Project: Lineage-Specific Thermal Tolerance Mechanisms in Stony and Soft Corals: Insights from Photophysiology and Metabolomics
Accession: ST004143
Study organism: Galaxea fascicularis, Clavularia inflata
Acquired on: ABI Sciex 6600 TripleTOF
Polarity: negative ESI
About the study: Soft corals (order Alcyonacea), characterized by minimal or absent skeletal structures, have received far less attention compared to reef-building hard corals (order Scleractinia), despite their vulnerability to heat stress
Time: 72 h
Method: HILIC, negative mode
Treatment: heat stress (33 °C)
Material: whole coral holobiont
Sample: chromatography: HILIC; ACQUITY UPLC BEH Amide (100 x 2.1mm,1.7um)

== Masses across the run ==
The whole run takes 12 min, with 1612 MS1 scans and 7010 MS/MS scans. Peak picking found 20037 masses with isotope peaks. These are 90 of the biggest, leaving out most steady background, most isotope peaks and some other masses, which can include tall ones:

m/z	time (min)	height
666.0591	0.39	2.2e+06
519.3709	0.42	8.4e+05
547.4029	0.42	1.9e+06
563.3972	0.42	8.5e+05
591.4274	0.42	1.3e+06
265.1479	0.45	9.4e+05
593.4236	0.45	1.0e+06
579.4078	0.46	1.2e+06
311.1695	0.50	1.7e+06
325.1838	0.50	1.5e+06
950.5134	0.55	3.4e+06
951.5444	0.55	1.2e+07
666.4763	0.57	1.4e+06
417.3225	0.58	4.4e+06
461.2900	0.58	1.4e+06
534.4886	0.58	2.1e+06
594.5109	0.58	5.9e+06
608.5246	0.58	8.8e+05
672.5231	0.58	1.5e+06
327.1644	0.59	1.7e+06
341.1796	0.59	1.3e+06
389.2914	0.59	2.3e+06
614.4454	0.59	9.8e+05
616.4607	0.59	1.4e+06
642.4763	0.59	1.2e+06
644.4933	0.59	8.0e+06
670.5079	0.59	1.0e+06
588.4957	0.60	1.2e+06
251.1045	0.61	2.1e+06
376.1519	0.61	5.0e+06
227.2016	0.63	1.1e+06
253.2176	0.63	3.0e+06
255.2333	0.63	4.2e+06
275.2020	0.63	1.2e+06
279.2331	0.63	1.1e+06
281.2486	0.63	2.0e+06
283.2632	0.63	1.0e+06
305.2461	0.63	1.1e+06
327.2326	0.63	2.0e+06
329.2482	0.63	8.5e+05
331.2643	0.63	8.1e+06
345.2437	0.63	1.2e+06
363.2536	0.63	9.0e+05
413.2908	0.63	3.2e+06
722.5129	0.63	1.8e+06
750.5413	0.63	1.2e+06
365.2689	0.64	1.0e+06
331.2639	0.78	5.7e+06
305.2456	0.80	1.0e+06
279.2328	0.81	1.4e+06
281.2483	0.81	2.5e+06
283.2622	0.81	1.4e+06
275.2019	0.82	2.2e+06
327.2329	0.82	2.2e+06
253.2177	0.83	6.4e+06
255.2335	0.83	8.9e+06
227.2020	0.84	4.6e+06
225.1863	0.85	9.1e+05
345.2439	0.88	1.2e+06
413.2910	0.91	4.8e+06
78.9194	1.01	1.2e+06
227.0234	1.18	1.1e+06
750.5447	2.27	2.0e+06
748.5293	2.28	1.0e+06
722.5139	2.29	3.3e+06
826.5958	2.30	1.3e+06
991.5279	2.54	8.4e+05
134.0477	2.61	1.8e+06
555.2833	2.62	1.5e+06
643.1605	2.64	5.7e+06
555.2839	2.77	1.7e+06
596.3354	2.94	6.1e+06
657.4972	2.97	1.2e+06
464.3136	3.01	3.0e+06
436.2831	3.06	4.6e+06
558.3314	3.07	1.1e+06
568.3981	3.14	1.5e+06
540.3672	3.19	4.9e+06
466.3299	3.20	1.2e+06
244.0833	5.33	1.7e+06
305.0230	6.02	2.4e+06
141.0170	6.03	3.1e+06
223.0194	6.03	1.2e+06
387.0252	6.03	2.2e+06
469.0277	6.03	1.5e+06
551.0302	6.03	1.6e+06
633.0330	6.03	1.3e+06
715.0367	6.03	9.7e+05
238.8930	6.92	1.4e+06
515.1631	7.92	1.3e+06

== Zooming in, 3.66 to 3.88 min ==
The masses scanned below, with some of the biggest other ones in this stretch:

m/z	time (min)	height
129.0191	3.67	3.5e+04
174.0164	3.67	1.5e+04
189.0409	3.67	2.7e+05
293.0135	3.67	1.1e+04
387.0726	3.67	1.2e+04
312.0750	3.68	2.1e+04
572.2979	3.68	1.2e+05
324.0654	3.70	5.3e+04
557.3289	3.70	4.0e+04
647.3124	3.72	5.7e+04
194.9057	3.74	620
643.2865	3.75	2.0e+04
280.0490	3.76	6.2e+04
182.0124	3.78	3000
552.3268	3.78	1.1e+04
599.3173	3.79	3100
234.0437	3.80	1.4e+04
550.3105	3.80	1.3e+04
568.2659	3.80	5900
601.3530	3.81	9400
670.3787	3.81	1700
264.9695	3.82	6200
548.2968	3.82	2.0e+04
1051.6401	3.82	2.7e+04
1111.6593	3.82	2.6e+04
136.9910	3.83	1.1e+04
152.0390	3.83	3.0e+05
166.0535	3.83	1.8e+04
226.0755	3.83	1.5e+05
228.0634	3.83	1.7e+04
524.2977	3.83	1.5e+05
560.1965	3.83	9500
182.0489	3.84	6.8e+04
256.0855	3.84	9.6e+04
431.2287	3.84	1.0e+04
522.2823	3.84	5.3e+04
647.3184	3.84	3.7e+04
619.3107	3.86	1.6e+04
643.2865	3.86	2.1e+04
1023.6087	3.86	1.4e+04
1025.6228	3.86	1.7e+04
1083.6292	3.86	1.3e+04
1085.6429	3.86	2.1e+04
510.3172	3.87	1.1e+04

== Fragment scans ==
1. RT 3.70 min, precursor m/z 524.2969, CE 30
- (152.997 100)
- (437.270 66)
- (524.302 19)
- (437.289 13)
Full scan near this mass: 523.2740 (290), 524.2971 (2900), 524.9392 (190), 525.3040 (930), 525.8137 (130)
Probably LPS 18:0, C24H48NO9P, as [M-H]-.
Peaks:
  152.997: C3H6O5P-
  524.302: C24H47NO9P- precursor

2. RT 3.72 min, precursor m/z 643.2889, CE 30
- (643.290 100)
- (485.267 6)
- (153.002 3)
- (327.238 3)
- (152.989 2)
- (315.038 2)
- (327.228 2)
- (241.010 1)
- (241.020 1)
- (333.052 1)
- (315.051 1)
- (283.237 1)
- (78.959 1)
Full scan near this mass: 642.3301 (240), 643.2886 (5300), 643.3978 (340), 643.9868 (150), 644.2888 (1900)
A weak lead: LPI 22:6, C31H49O12P, [M-H]-.
Peaks:
  78.959: O3P-
  241.010: C6H10O8P-
  315.051: C16H11O7-
  333.052: C16H14O6P-
  485.267: C25H42O7P-
  643.290: C31H48O12P- precursor

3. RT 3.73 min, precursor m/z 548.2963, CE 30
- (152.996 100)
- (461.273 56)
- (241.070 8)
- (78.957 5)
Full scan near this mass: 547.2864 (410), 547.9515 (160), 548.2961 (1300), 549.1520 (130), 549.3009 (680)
Ion C26H47NO9P-, likely [M-H]- of C26H48NO9P; structure open.
Peaks:
  152.996: C3H6O5P-
  241.070: C11H13O6-

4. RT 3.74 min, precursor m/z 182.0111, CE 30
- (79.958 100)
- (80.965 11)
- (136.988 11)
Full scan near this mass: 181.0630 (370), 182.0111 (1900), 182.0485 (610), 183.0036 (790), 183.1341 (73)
Ion C4H8NO5S-, likely [M-H]- of C4H9NO5S; structure open.
Peaks:
  80.965: HO3S-
Chance of each structure for C4H9NO5S [M-H]-:
  15% Homocysteic acid, NC(CCS(=O)(=O)O)C(=O)O
  85% not listed

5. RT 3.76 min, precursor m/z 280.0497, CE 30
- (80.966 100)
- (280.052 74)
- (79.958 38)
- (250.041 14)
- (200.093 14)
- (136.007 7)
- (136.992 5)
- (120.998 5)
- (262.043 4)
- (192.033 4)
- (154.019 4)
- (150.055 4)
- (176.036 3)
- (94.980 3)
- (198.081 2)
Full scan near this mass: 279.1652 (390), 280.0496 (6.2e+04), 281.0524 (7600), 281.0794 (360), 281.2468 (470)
Formula candidates: C9H14NO7S- 0.40. Mass differences fit CH2O to 250.041, SO3 to 200.093.

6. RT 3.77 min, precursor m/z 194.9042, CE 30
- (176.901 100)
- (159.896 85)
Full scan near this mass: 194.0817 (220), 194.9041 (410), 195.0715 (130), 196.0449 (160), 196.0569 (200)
Likely inorganic or metal-containing ion. A better scan would help confirm this.

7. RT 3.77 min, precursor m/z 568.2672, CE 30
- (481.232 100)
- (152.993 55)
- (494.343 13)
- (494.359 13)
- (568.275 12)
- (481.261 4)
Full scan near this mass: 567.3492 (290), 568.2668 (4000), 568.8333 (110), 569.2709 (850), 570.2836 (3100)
The ion is C28H43NO9P-. A better scan would help confirm this.

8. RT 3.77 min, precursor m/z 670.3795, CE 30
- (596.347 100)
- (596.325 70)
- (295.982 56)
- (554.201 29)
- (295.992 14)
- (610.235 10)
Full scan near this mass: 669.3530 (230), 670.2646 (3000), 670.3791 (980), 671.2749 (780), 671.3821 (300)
Formula candidates: C34H56NO12- 0.13. The spectrum may be mixed.

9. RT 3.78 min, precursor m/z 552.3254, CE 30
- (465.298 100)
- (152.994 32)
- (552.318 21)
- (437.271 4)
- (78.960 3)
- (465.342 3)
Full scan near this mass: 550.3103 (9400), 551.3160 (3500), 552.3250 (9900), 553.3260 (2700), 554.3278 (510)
Probably LPS 20:0, C26H52NO9P, as [M-H]-. A better scan would help confirm this.
Peaks:
  465.298: C23H46O7P- loss of C3H5NO2

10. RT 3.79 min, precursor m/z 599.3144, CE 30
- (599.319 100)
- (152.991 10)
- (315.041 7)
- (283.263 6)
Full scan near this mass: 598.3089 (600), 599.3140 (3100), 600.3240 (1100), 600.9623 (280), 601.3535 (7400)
Best ion formula, uncertain: C27H52O12P-. A better scan would help confirm this.

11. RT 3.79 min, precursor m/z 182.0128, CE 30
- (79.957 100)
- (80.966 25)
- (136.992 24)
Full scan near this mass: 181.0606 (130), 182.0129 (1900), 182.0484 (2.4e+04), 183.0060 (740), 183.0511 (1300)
Ion C4H8NO5S-, likely [M-H]- of C4H9NO5S; structure open. The spectrum may be mixed.
Peaks:
  80.966: HO3S-
  136.992: C3H5O4S- loss of CH3NO
Chance of each structure for C4H9NO5S [M-H]-:
  15% Homocysteic acid, NC(CCS(=O)(=O)O)C(=O)O
  85% not listed

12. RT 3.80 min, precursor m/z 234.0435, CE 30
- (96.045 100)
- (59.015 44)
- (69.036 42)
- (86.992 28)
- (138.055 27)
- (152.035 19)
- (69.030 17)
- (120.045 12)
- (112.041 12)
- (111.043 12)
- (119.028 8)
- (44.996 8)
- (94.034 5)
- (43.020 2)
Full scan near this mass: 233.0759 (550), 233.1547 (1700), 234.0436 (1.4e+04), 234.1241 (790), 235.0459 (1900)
Best ion formula, uncertain: C8H12NO5S-.
Peaks:
  59.015: C2H3O2-
  86.992: C3H3OS-
  94.034: C2H8NOS-
  96.045: C5H6NO-
  112.041: C5H6NO2-
  120.045: C7H6NO-
  152.035: C7H6NO3-

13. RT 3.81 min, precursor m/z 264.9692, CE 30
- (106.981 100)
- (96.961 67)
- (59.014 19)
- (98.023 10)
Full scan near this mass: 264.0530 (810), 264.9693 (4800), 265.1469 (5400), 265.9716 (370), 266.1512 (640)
Likely inorganic or metal-containing ion. The spectrum may be mixed.

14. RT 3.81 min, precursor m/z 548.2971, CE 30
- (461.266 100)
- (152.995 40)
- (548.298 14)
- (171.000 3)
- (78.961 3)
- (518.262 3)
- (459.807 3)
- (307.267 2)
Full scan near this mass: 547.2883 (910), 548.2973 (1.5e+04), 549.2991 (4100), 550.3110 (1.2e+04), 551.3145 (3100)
Ion C26H47NO9P-, likely [M-H]- of C26H48NO9P; structure open.
Peaks:
  152.995: C3H6O5P-
  461.266: C23H42O7P- loss of C3H5NO2
  548.298: C26H47NO9P- precursor

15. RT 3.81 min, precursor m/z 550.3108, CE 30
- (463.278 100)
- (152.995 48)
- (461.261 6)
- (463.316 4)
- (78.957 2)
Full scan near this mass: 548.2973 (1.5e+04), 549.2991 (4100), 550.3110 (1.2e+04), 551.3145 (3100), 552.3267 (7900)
The ion is C26H49NO9P-.

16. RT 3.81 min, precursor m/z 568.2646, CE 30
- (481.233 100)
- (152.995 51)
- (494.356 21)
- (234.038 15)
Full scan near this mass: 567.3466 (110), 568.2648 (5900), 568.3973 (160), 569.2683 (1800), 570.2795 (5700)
Probably LPS 22:6, C28H44NO9P, as [M-H]-.
Peaks:
  234.038: C4H13NO8P-
  481.233: C25H38O7P- loss of C3H5NO2

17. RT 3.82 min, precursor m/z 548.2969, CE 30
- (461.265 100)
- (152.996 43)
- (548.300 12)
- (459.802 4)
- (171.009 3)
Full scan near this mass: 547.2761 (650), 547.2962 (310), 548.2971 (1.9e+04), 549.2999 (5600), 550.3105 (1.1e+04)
Ion C26H47NO9P-, likely [M-H]- of C26H48NO9P; structure open. Likely class: Glycerophospholipids.
Peaks:
  152.996: C3H6O5P-
  461.265: C23H42O7P- loss of C3H5NO2
  548.300: C26H47NO9P- precursor

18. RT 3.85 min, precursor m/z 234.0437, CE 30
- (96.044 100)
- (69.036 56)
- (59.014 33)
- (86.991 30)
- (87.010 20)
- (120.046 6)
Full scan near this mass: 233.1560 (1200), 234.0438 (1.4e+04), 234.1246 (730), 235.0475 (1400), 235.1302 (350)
Ion C8H12NO5S-, likely [M-H]- of C8H13NO5S; structure open.

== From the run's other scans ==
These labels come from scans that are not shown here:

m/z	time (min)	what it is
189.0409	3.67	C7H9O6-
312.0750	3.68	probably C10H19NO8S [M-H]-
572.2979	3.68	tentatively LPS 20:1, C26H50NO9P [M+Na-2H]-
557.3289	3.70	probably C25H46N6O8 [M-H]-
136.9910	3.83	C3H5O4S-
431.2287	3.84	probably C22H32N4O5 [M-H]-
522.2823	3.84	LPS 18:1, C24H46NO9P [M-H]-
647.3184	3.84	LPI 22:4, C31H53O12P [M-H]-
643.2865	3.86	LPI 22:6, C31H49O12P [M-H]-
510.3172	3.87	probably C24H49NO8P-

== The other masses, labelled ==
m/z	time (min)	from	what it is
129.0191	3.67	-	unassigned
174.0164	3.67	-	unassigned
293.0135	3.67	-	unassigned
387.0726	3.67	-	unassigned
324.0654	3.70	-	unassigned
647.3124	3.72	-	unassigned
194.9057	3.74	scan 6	probably an inorganic or metal-containing ion
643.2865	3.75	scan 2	tentatively LPI 22:6, C31H49O12P [M-H]-
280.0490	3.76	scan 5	unassigned
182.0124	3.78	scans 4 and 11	probably C4H9NO5S [M-H]-
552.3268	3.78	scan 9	likely LPS 20:0, C26H52NO9P [M-H]-
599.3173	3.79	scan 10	tentatively C27H52O12P-
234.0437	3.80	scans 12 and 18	probably C8H13NO5S [M-H]-
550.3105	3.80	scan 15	probably C26H49NO9P-
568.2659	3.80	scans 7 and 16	likely LPS 22:6, C28H44NO9P [M-H]-
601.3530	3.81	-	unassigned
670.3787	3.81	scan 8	unassigned
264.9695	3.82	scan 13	probably an inorganic or metal-containing ion
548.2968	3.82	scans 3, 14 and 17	probably C26H48NO9P [M-H]-
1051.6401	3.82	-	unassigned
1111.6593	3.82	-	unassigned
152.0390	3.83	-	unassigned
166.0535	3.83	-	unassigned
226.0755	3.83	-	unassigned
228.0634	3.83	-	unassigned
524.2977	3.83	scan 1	likely LPS 18:0, C24H48NO9P [M-H]-
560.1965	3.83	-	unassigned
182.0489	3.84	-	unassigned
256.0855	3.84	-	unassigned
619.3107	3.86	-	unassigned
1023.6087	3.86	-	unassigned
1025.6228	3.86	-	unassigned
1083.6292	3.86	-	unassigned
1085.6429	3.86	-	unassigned